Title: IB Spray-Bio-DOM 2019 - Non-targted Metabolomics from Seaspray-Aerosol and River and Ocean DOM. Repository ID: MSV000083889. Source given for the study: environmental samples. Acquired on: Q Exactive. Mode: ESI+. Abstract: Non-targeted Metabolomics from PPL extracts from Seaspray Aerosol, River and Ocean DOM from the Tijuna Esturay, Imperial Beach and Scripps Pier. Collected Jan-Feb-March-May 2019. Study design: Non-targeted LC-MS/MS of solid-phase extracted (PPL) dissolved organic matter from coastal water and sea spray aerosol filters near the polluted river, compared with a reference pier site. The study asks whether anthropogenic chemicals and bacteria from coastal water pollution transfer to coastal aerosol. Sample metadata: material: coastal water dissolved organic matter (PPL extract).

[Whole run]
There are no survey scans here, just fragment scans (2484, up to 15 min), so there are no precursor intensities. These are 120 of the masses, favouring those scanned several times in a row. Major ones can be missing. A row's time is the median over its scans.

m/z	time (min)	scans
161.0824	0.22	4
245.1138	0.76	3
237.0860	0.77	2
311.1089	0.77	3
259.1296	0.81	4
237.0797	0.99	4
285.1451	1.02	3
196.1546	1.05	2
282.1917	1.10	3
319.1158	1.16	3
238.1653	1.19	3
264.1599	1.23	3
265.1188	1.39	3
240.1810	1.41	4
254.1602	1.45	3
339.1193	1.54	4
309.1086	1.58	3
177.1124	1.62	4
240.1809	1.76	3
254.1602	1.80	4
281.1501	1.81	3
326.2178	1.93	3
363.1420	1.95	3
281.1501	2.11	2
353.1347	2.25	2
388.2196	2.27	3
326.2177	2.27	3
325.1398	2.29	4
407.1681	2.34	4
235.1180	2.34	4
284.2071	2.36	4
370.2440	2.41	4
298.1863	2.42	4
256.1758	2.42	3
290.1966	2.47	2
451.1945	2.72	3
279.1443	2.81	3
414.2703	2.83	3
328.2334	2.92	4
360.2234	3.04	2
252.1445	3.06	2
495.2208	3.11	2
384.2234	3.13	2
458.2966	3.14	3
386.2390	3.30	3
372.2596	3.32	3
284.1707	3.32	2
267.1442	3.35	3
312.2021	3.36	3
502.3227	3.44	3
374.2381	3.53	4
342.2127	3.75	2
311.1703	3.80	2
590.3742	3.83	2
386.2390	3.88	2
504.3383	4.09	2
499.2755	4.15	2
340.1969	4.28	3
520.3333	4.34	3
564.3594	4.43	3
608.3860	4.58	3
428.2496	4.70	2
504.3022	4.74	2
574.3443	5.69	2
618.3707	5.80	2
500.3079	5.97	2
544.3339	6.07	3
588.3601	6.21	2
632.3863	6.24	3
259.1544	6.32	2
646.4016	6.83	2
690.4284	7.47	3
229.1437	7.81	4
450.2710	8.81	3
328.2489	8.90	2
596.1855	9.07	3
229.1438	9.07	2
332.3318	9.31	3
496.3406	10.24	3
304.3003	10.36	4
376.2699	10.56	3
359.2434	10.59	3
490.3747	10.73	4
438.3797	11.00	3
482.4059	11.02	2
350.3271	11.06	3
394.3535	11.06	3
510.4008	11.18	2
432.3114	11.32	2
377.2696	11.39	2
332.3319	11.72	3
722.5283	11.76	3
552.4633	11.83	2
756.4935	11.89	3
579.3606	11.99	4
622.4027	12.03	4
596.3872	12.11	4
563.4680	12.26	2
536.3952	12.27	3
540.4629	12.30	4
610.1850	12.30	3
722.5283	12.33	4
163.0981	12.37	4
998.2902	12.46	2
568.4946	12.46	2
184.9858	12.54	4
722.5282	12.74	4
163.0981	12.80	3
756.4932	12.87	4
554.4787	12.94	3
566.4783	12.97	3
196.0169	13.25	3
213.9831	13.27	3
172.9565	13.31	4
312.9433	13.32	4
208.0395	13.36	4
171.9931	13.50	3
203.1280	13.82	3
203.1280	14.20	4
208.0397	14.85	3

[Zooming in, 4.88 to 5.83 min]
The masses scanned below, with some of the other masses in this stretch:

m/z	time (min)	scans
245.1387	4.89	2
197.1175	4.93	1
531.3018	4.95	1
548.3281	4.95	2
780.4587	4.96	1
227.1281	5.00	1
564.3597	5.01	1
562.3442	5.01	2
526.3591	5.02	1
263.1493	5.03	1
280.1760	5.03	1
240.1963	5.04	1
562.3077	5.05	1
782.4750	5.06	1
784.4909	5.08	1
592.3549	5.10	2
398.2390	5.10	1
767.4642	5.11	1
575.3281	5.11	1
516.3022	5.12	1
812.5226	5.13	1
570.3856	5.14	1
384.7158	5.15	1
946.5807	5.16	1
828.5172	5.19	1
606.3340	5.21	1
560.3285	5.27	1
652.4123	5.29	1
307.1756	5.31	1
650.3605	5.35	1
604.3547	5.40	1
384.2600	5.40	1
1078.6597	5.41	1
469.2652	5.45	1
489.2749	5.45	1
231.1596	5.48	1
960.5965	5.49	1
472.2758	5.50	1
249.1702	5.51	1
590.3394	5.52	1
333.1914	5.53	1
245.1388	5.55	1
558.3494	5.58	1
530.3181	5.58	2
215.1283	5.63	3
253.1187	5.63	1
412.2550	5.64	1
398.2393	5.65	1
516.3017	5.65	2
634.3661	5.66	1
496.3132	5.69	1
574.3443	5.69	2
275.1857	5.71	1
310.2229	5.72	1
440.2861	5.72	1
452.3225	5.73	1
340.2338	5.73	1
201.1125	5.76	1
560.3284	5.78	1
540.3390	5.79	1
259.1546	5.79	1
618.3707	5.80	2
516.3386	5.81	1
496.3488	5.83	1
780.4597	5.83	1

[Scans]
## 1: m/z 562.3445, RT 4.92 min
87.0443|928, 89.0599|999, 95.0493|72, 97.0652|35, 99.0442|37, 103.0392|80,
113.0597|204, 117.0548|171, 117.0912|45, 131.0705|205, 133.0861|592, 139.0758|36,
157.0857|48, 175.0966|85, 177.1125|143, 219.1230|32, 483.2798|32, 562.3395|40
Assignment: C24H52NO13+; most likely C24H48O13 as [M+NH4]+. No structure assigned.
Peak formulas, by exact mass: 87.0443 C4H7O2+; 89.0599 C4H9O2+; 95.0493 C6H7O+; 103.0392 C4H7O3+; 113.0597 C6H9O2+; 117.0548 C5H9O3+; 117.0912 C6H13O2+; 131.0705 C6H11O3+; 157.0857 C8H13O3+; 175.0966 C8H15O4+; 177.1125 C8H17O4+; 562.3395 C24H52NO13+ (precursor)
Chance of each structure for C24H48O13 [M+NH4]+: COC(=O)CCOCCOCCOCCOCCOCCOCCOCCOCCOCCOCCO 40%; O=C(O)CCCOCCOCCOCCOCCOCCOCCOCCOCCOCCOCCO (in silico) 4%; something else 56%

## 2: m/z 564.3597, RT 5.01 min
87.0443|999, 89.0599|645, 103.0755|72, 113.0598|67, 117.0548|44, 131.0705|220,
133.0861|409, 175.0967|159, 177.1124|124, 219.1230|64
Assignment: Likely dodecaethylene glycol, OCCOCCOCCOCCOCCOCCOCCOCCOCCOCCOCCOCCO (C24H50O13, [M+NH4]+). Likely class: Organooxygen compounds.
Peak formulas, by exact mass: 87.0443 C4H7O2+; 89.0599 C4H9O2+ (*CCOCCO); 103.0755 C5H11O2+; 113.0598 C6H9O2+; 117.0548 C5H9O3+; 131.0705 C6H11O3+; 175.0967 C8H15O4+; 177.1124 C8H17O4+ (*CCOCCOCCOCCO); 219.1230 C10H19O5+
Chance of each structure for C24H50O13 [M+NH4]+: dodecaethylene glycol, OCCOCCOCCOCCOCCOCCOCCOCCOCCOCCOCCOCCO 86%; something else 14%

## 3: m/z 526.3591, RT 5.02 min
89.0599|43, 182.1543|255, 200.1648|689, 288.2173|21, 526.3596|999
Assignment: C25H52NO10+; most likely C25H51NO10 as [M+H]+. No structure assigned.
Peak formulas, by exact mass: 89.0599 C4H9O2+; 182.1543 C11H20NO+; 200.1648 C11H22NO2+; 526.3596 C25H52NO10+ (precursor)
Chance of each structure for C25H51NO10 [M+H]+: O=C(CCCCCCCCO)NCCOCCOCCOCCOCCOCCOCCOCCO (in silico) 16%; something else 84%

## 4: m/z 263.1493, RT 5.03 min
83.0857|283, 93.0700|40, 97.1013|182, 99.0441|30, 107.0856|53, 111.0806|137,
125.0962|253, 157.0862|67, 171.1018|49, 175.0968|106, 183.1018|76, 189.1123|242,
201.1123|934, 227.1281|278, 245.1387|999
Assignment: [M+H]+ of C12H22O6; a weak lead is bis(2-hydroxyethyl) octanedioate, O=C(CCCCCCC(=O)OCCO)OCCO or something close to it.
Peak formulas, by exact mass: 83.0857 C6H11+; 93.0700 C7H9+; 97.1013 C7H13+; 107.0856 C8H11+; 111.0806 C7H11O+; 125.0962 C8H13O+; 157.0862 C8H13O3+; 171.1018 C9H15O3+ (loss of C3H8O3); 175.0968 C8H15O4+ (loss of C4H8O2); 183.1018 C10H15O3+; 189.1123 C9H17O4+ (loss of C3H6O2); 201.1123 C10H17O4+ (loss of C2H6O2); 227.1281 C12H19O4+ (loss of 2 H2O); 245.1387 C12H21O5+ (loss of H2O)
Chance of each structure for C12H22O6 [M+H]+: bis(2-hydroxyethyl) octanedioate, O=C(CCCCCCC(=O)OCCO)OCCO 27%; something else 73%

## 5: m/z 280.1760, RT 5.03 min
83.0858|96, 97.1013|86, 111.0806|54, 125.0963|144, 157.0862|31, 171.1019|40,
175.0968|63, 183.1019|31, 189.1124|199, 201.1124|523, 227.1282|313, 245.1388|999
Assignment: Appears at about the same time as scan 4, and the two masses fit one molecule, C12H22O6, as [M+H]+ there and [M+NH4]+ here. Tentatively the lipid MG 9:1;O2 (C12H22O6, [M+NH4]+).
Peak formulas, by exact mass: 83.0858 C6H11+; 97.1013 C7H13+; 111.0806 C7H11O+; 125.0963 C8H13O+; 171.1019 C9H15O3+; 175.0968 C8H15O4+; 189.1124 C9H17O4+ (loss of C3H9NO2); 201.1124 C10H17O4+; 227.1282 C12H19O4+ (loss of 2 H2O + NH3); 245.1388 C12H21O5+ (loss of H2O + NH3)

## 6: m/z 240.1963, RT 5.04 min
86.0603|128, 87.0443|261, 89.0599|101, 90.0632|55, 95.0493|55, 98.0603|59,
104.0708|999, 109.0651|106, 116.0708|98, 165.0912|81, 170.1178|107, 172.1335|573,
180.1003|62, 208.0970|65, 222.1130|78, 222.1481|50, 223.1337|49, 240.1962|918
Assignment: C14H26NO2+; most likely C14H25NO2 as [M+H]+. No structure assigned.
Peak formulas, by exact mass: 86.0603 C4H8NO+; 87.0443 C4H7O2+; 95.0493 C6H7O+; 98.0603 C5H8NO+; 104.0708 C4H10NO2+; 109.0651 C7H9O+; 116.0708 C5H10NO2+; 170.1178 C9H16NO2+ (loss of C5H10); 172.1335 C9H18NO2+ (loss of C5H8); 240.1962 C14H26NO2+ (precursor)
Chance of each structure for C14H25NO2 [M+H]+: CC(C)=CCN(CC=C(C)C)CCCC(=O)O (in silico) 11%; something else 89%

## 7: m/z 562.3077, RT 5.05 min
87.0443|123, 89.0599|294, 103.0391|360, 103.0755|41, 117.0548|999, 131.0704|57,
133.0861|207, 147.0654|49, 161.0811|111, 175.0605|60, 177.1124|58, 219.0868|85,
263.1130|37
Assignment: [M+NH4]+ of C23H44O14; best candidate, uncertain: COC(=O)COCCOCCOCCOCCOCCOCCOCCOCCOCCOCC(=O)O. Likely class: Carboxylic acids and derivatives.
Peak formulas, by exact mass: 87.0443 C4H7O2+; 89.0599 C4H9O2+; 103.0391 C4H7O3+; 103.0755 C5H11O2+; 117.0548 C5H9O3+; 131.0704 C6H11O3+; 147.0654 C6H11O4+; 161.0811 C7H13O4+; 175.0605 C7H11O5+; 177.1124 C8H17O4+; 219.0868 C9H15O6+
Chance of each structure for C23H44O14 [M+NH4]+: COC(=O)COCCOCCOCCOCCOCCOCCOCCOCCOCCOCC(=O)O 61%; something else 39%

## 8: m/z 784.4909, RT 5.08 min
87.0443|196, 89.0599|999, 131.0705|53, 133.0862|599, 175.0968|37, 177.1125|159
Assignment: Likely HO-PEG17-OH, OCCOCCOCCOCCOCCOCCOCCOCCOCCOCCOCCOCCOCCOCCOCCOCCOCCO (C34H70O18, [M+NH4]+). Likely class: Organooxygen compounds.
Peak formulas, by exact mass: 87.0443 C4H7O2+; 89.0599 C4H9O2+ (*CCOCCO); 131.0705 C6H11O3+; 177.1125 C8H17O4+ (*CCOCCOCCOCCO)
Chance of each structure for C34H70O18 [M+NH4]+: HO-PEG17-OH, OCCOCCOCCOCCOCCOCCOCCOCCOCCOCCOCCOCCOCCOCCOCCOCCOCCO 87%; something else 13%

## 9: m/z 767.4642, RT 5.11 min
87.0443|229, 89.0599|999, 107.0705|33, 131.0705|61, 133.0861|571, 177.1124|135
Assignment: Comes out with scan 8, and together they fit one molecule, C34H70O18, as [M+NH4]+ there and [M+H]+ here. Likely HO-PEG17-OH, OCCOCCOCCOCCOCCOCCOCCOCCOCCOCCOCCOCCOCCOCCOCCOCCOCCO (C34H70O18, [M+H]+). Likely class: Organooxygen compounds.
Peak formulas, by exact mass: 87.0443 C4H7O2+; 89.0599 C4H9O2+ (*CCOCCO); 131.0705 C6H11O3+; 177.1124 C8H17O4+ (*CCOCCOCCOCCO)
Chance of each structure for C34H70O18 [M+H]+: HO-PEG17-OH, OCCOCCOCCOCCOCCOCCOCCOCCOCCOCCOCCOCCOCCOCCOCCOCCOCCO 80%; something else 20%

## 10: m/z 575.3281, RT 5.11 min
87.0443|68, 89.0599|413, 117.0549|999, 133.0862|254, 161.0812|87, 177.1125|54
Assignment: [M+H]+ of C25H50O14; best candidate, uncertain: COC(=O)COCCOCCOCCOCCOCCOCCOCCOCCOCCOCCOCCO. Likely class: Carboxylic acids and derivatives.
Peak formulas, by exact mass: 87.0443 C4H7O2+; 89.0599 C4H9O2+; 117.0549 C5H9O3+; 161.0812 C7H13O4+; 177.1125 C8H17O4+
Chance of each structure for C25H50O14 [M+H]+: COC(=O)COCCOCCOCCOCCOCCOCCOCCOCCOCCOCCOCCO 68%; something else 32%

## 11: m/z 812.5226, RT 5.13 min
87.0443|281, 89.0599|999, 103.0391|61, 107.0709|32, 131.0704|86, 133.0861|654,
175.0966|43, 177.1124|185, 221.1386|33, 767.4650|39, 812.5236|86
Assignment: C36H78NO18+; most likely C36H74O18 as [M+NH4]+. No structure assigned. Likely class: Organooxygen compounds.
Peak formulas, by exact mass: 87.0443 C4H7O2+; 89.0599 C4H9O2+; 103.0391 C4H7O3+; 131.0704 C6H11O3+; 175.0966 C8H15O4+; 177.1124 C8H17O4+; 812.5236 C36H78NO18+ (precursor)

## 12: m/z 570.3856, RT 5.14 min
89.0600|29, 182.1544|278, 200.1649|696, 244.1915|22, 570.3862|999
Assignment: Ion formula probably C27H56NO11+.
Peak formulas, by exact mass: 89.0600 C4H9O2+; 182.1544 C11H20NO+; 200.1649 C11H22NO2+; 570.3862 C27H56NO11+ (precursor)

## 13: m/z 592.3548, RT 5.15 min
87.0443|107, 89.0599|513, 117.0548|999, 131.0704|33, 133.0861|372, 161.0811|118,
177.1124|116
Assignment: Elutes with scan 10, and the two masses fit one molecule, C25H50O14, as [M+H]+ there and [M+NH4]+ here. Likely COC(=O)COCCOCCOCCOCCOCCOCCOCCOCCOCCOCCOCCO (C25H50O14, [M+NH4]+). Likely class: Carboxylic acids and derivatives.
Peak formulas, by exact mass: 87.0443 C4H7O2+; 89.0599 C4H9O2+ (*CCOCCO); 117.0548 C5H9O3+; 161.0811 C7H13O4+; 177.1124 C8H17O4+ (*CCOCCOCCOCCO)
Chance of each structure for C25H50O14 [M+NH4]+: COC(=O)COCCOCCOCCOCCOCCOCCOCCOCCOCCOCCOCCO 74%; something else 26%

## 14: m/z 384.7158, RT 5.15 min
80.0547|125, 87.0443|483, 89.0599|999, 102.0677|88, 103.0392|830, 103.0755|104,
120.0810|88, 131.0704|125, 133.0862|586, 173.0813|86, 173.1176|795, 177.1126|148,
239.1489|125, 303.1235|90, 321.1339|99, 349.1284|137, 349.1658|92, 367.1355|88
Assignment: By mass alone: 173.1176 C9H17O3+, 173.0813 C8H13O4+, 131.0704 C6H11O3+, 120.0810 C8H10N+, 103.0755 C5H11O2+, 103.0392 C4H7O3+, 89.0599 C4H9O2+, 87.0443 C4H7O2+. Often a marker: 89.0599 (polyethylene glycol unit); isomers are possible.

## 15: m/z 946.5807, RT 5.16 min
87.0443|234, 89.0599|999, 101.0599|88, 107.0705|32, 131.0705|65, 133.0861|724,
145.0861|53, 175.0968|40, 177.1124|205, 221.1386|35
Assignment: C41H88NO22+; most likely C41H84O22 as [M+NH4]+. No structure assigned.
Peak formulas, by exact mass: 87.0443 C4H7O2+; 89.0599 C4H9O2+; 101.0599 C5H9O2+; 131.0705 C6H11O3+; 145.0861 C7H13O3+; 177.1124 C8H17O4+

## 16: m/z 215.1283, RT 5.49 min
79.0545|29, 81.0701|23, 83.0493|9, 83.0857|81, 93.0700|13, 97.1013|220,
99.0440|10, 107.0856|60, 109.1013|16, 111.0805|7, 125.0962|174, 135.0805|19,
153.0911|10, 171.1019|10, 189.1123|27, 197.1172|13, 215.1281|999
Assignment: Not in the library, but it fragments like Azelaic acid (O=C(O)CCCCCCCC(=O)O) offset by +26.0157 = +C2H2. Likely C11H18O4, observed as [M+H]+. Probably C2H2 more (two carbons and a double bond); the site is not known. The link is tentative.
Peak formulas, by exact mass: 79.0545 C6H7+; 81.0701 C6H9+; 83.0493 C5H7O+; 83.0857 C6H11+; 93.0700 C7H9+; 97.1013 C7H13+; 99.0440 C5H7O2+; 107.0856 C8H11+; 109.1013 C8H13+; 111.0805 C7H11O+; 125.0962 C8H13O+ (loss of C3H6O3); 135.0805 C9H11O+; 153.0911 C9H13O2+ (loss of C2H6O2); 171.1019 C9H15O3+ (loss of C2H4O); 189.1123 C9H17O4+ (loss of C2H2); 197.1172 C11H17O3+ (loss of H2O); 215.1281 C11H19O4+ (precursor)

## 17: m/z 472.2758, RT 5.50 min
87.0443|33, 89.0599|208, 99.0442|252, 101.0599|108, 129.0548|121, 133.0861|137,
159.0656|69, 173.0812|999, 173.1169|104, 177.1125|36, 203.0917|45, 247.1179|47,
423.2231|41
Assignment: C20H42NO11+; most likely C20H38O11 as [M+NH4]+. No structure assigned.
Peak formulas, by exact mass: 89.0599 C4H9O2+; 99.0442 C5H7O2+; 101.0599 C5H9O2+; 129.0548 C6H9O3+; 159.0656 C7H11O4+; 173.0812 C8H13O4+; 173.1169 C9H17O3+; 203.0917 C9H15O5+; 247.1179 C11H19O6+; 423.2231 C19H35O10+
Chance of each structure for C20H38O11 [M+NH4]+: COC(=O)CCCC(=O)OCCOCCOCCOCCOCCOCCOCCO (in silico) 11%; O=C(O)CCCCC(=O)OCCOCCOCCOCCOCCOCCOCCO 5%; something else 84%

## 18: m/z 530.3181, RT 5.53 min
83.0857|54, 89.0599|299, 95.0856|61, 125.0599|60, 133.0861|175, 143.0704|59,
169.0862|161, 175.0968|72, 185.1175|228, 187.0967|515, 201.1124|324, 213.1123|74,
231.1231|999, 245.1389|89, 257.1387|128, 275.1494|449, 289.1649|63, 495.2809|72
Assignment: C23H48NO12+; most likely C23H44O12 as [M+NH4]+. No structure assigned.
Peak formulas, by exact mass: 83.0857 C6H11+; 89.0599 C4H9O2+; 95.0856 C7H11+; 125.0599 C7H9O2+; 143.0704 C7H11O3+; 169.0862 C9H13O3+; 175.0968 C8H15O4+; 185.1175 C10H17O3+; 187.0967 C9H15O4+; 201.1124 C10H17O4+; 213.1123 C11H17O4+; 231.1231 C11H19O5+; 245.1389 C12H21O5+; 257.1387 C13H21O5+; 275.1494 C13H23O6+; 289.1649 C14H25O6+; 495.2809 C23H43O11+ (loss of H2O + NH3)

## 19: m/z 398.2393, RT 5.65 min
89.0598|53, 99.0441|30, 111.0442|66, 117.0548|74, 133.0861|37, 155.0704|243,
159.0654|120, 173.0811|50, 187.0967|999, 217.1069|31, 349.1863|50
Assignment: C17H36NO9+; most likely C17H32O9 as [M+NH4]+. No structure assigned.
Peak formulas, by exact mass: 89.0598 C4H9O2+; 111.0442 C6H7O2+; 117.0548 C5H9O3+; 155.0704 C8H11O3+; 159.0654 C7H11O4+; 173.0811 C8H13O4+; 187.0967 C9H15O4+; 349.1863 C16H29O8+

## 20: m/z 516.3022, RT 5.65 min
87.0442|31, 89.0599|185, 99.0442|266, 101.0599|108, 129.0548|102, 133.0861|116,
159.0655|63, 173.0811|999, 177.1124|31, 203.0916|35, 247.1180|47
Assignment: C22H46NO12+; most likely C22H42O12 as [M+NH4]+. No structure assigned.
Peak formulas, by exact mass: 89.0599 C4H9O2+; 99.0442 C5H7O2+; 101.0599 C5H9O2+; 129.0548 C6H9O3+; 159.0655 C7H11O4+; 173.0811 C8H13O4+; 247.1180 C11H19O6+
Chance of each structure for C22H42O12 [M+NH4]+: COC(=O)CCCC(=O)OCCOCCOCCOCCOCCOCCOCCOCCO (in silico) 8%; O=C(O)CCCCC(=O)OCCOCCOCCOCCOCCOCCOCCOCCO 5%; O=C(CCCCC(=O)OCCOCCOCCOCCO)OCCOCCOCCOCCO 4%; something else 83%

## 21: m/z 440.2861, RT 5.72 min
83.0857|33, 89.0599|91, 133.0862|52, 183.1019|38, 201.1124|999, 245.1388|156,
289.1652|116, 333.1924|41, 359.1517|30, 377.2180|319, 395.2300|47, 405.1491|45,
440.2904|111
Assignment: C20H42NO9+; most likely C20H38O9 as [M+NH4]+. No structure assigned.
Peak formulas, by exact mass: 89.0599 C4H9O2+; 201.1124 C10H17O4+; 377.2180 C18H33O8+; 440.2904 C20H42NO9+ (precursor)
Chance of each structure for C20H38O9 [M+NH4]+: CCOCCOCCOCCOCCOCCOC(=O)CCCCCCC(=O)O (in silico) 12%; CCOCCOCCOC(=O)CCCCCCC(=O)OCCOCCOCCO (in silico) 5%; something else 83%

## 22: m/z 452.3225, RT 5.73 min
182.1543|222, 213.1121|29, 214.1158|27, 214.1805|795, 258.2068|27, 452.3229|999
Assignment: Ion formula probably C22H46NO8+. This spectrum alone may not be enough to confirm it.
Peak formulas, by exact mass: 182.1543 C11H20NO+; 214.1805 C12H24NO2+; 452.3229 C22H46NO8+ (precursor)

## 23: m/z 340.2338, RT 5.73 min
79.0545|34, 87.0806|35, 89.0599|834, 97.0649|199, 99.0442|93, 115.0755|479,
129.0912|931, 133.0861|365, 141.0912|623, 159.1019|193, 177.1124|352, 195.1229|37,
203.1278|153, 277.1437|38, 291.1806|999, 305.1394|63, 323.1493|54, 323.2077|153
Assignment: C15H34NO7+; most likely C15H30O7 as [M+NH4]+. No structure assigned.
Peak formulas, by exact mass: 89.0599 C4H9O2+; 97.0649 C6H9O+; 99.0442 C5H7O2+; 115.0755 C6H11O2+; 129.0912 C7H13O2+; 141.0912 C8H13O2+; 159.1019 C8H15O3+; 177.1124 C8H17O4+; 291.1806 C14H27O6+; 323.2077 C15H31O7+ (loss of NH3)

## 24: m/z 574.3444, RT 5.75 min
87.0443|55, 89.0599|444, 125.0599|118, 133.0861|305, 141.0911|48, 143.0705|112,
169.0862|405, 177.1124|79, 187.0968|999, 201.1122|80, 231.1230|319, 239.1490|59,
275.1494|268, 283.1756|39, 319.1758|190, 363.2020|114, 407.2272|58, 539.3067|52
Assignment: C25H52NO13+; most likely C25H48O13 as [M+NH4]+. No structure assigned.
Peak formulas, by exact mass: 87.0443 C4H7O2+; 89.0599 C4H9O2+; 125.0599 C7H9O2+; 141.0911 C8H13O2+; 143.0705 C7H11O3+; 169.0862 C9H13O3+; 177.1124 C8H17O4+; 187.0968 C9H15O4+; 201.1122 C10H17O4+; 231.1230 C11H19O5+; 239.1490 C10H23O6+; 275.1494 C13H23O6+; 539.3067 C25H47O12+ (loss of H2O + NH3)
Chance of each structure for C25H48O13 [M+NH4]+: O=C(O)CCCCCC(=O)OCCOCCOCCOCCOCCOCCOCCOCCOCCO (in silico) 19%; something else 81%

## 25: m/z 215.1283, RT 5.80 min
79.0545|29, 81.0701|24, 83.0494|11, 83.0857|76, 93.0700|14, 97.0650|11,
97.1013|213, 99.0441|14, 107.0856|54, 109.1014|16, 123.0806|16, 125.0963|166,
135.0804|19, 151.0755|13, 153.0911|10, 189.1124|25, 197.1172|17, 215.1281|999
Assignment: Ion formula C11H19O4+; adduct and structure open.
Peak formulas, by exact mass: 79.0545 C6H7+; 81.0701 C6H9+; 83.0494 C5H7O+; 83.0857 C6H11+; 93.0700 C7H9+; 97.0650 C6H9O+; 97.1013 C7H13+; 99.0441 C5H7O2+; 107.0856 C8H11+; 109.1014 C8H13+; 123.0806 C8H11O+ (loss of C3H8O3); 125.0963 C8H13O+ (loss of C3H6O3); 135.0804 C9H11O+; 151.0755 C9H11O2+; 153.0911 C9H13O2+ (loss of C2H6O2); 189.1124 C9H17O4+ (loss of C2H2); 197.1172 C11H17O3+ (loss of H2O); 215.1281 C11H19O4+ (precursor)

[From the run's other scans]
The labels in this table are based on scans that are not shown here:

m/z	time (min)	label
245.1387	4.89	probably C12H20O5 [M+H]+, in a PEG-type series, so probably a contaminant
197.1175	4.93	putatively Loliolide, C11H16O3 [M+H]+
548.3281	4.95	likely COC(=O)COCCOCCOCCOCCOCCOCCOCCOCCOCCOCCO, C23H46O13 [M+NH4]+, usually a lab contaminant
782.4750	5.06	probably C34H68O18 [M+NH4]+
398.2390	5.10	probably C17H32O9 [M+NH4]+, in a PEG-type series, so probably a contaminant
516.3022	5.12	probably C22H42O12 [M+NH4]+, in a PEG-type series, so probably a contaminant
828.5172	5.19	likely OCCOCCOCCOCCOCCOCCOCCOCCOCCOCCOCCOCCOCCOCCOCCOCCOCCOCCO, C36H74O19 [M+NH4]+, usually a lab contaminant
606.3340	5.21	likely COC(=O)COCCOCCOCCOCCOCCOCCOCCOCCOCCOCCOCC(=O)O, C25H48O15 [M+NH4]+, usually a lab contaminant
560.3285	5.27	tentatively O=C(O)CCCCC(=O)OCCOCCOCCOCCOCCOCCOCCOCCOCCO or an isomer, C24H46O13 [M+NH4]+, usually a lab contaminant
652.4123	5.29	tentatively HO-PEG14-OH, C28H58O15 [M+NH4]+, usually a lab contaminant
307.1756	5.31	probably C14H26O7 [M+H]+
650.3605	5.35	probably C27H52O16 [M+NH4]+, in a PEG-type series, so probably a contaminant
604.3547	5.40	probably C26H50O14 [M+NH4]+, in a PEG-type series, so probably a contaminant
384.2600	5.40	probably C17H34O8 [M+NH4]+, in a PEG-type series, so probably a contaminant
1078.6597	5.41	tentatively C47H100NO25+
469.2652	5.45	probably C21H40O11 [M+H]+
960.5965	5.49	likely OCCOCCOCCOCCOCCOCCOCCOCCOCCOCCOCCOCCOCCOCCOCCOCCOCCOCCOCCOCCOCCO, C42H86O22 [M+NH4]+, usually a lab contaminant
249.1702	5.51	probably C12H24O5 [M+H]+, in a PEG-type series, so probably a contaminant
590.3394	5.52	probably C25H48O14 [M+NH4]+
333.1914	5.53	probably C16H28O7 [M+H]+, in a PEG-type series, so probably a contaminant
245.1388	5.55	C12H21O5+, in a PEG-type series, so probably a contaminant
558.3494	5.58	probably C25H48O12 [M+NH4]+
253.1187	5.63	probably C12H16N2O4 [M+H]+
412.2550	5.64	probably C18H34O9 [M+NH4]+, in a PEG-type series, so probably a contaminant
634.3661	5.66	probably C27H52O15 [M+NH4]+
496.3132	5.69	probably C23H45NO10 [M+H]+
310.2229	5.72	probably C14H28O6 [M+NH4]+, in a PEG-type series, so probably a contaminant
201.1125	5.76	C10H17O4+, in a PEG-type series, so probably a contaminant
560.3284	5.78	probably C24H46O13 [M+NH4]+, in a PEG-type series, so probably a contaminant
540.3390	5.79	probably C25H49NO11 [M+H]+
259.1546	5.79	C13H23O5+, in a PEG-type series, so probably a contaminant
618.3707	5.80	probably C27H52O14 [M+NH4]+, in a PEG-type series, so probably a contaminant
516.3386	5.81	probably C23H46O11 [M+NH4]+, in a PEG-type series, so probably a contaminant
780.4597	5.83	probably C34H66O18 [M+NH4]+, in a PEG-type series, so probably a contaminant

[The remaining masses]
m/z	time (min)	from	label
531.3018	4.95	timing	probably [M+H]+ of the molecule that gives 548.3281 (likely COC(=O)COCCOCCOCCOCCOCCOCCOCCOCCOCCOCCO), usually a lab contaminant
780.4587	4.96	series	likely an ethoxylated polymer, one of a series with steps of C2H4O
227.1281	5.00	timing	probably [M+H-2H2O]+ of the molecule that gives 263.1493 (tentatively bis(2-hydroxyethyl) octanedioate or an isomer), usually a lab contaminant
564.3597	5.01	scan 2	likely dodecaethylene glycol, C24H50O13 [M+NH4]+, usually a lab contaminant
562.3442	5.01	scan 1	probably C24H48O13 [M+NH4]+, in a PEG-type series, so probably a contaminant
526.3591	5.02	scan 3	probably C25H51NO10 [M+H]+
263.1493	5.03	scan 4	tentatively bis(2-hydroxyethyl) octanedioate or an isomer, C12H22O6 [M+H]+, usually a lab contaminant
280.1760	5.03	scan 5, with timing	probably [M+NH4]+ of the molecule that gives 263.1493 (tentatively bis(2-hydroxyethyl) octanedioate or an isomer), usually a lab contaminant
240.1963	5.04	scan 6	probably C14H25NO2 [M+H]+
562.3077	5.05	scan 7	tentatively COC(=O)COCCOCCOCCOCCOCCOCCOCCOCCOCCOCC(=O)O, C23H44O14 [M+NH4]+, usually a lab contaminant
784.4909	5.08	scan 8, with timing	probably [M+NH4]+ of the molecule that gives 767.4642 (likely HO-PEG17-OH), usually a lab contaminant
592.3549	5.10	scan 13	likely COC(=O)COCCOCCOCCOCCOCCOCCOCCOCCOCCOCCOCCO, C25H50O14 [M+NH4]+, usually a lab contaminant
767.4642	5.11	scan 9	likely HO-PEG17-OH, C34H70O18 [M+H]+, usually a lab contaminant
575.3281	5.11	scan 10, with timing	probably [M+H]+ of the molecule that gives 592.3549 (likely COC(=O)COCCOCCOCCOCCOCCOCCOCCOCCOCCOCCOCCO), usually a lab contaminant
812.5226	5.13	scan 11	probably C36H74O18 [M+NH4]+, in a PEG-type series, so probably a contaminant
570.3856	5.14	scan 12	tentatively C27H56NO11+
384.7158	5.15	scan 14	not assigned
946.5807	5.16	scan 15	probably C41H84O22 [M+NH4]+
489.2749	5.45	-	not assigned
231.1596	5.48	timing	probably [M+H-H2O]+ of the molecule that gives 249.1702 (C12H24O5), in a PEG-type series, so probably a contaminant
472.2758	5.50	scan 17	probably C20H38O11 [M+NH4]+, in a PEG-type series, so probably a contaminant
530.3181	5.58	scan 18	probably C23H44O12 [M+NH4]+, in a PEG-type series, so probably a contaminant
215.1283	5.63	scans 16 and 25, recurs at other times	probably C11H18O4 [M+H]+ (perhaps background, or a peak's tail)
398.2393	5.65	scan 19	probably C17H32O9 [M+NH4]+, in a PEG-type series, so probably a contaminant
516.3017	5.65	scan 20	probably C22H42O12 [M+NH4]+, in a PEG-type series, so probably a contaminant
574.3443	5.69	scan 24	probably C25H48O13 [M+NH4]+, in a PEG-type series, so probably a contaminant
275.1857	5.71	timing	probably [M+H-H2O]+ of the molecule that gives 310.2229 (C14H28O6), in a PEG-type series, so probably a contaminant
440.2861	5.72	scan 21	probably C20H38O9 [M+NH4]+, in a PEG-type series, so probably a contaminant
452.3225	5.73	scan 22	tentatively C22H46NO8+, in a PEG-type series, so probably a contaminant
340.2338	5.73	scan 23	probably C15H30O7 [M+NH4]+, in a PEG-type series, so probably a contaminant
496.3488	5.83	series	likely an ethoxylated polymer, one of a series with steps of C2H4O

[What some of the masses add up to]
- At 4.95 min, 2 masses probably come from one molecule, likely COC(=O)COCCOCCOCCOCCOCCOCCOCCOCCOCCOCCO (C23H46O13), usually a lab contaminant: 548.3281 [M+NH4]+ and 531.3018 [M+H]+.
- At 5.03 min, 3 masses probably come from one molecule, tentatively bis(2-hydroxyethyl) octanedioate or an isomer (C12H22O6), usually a lab contaminant: 263.1493 [M+H]+, 280.1760 [M+NH4]+ and 227.1281 [M+H-2H2O]+.
- At 5.10 min, 2 masses probably come from one molecule, likely COC(=O)COCCOCCOCCOCCOCCOCCOCCOCCOCCOCCOCCO (C25H50O14), usually a lab contaminant: 592.3549 [M+NH4]+ and 575.3281 [M+H]+.
- At 5.11 min, 2 masses probably come from one molecule, likely HO-PEG17-OH (C34H70O18), usually a lab contaminant: 767.4642 [M+H]+ and 784.4909 [M+NH4]+.
- At 5.51 min, 2 masses probably come from one molecule, C12H24O5, in a PEG-type series, so probably a contaminant: 249.1702 [M+H]+ and 231.1596 [M+H-H2O]+.
- At 5.72 min, 2 masses probably come from one molecule, C14H28O6, in a PEG-type series, so probably a contaminant: 310.2229 [M+NH4]+ and 275.1857 [M+H-H2O]+.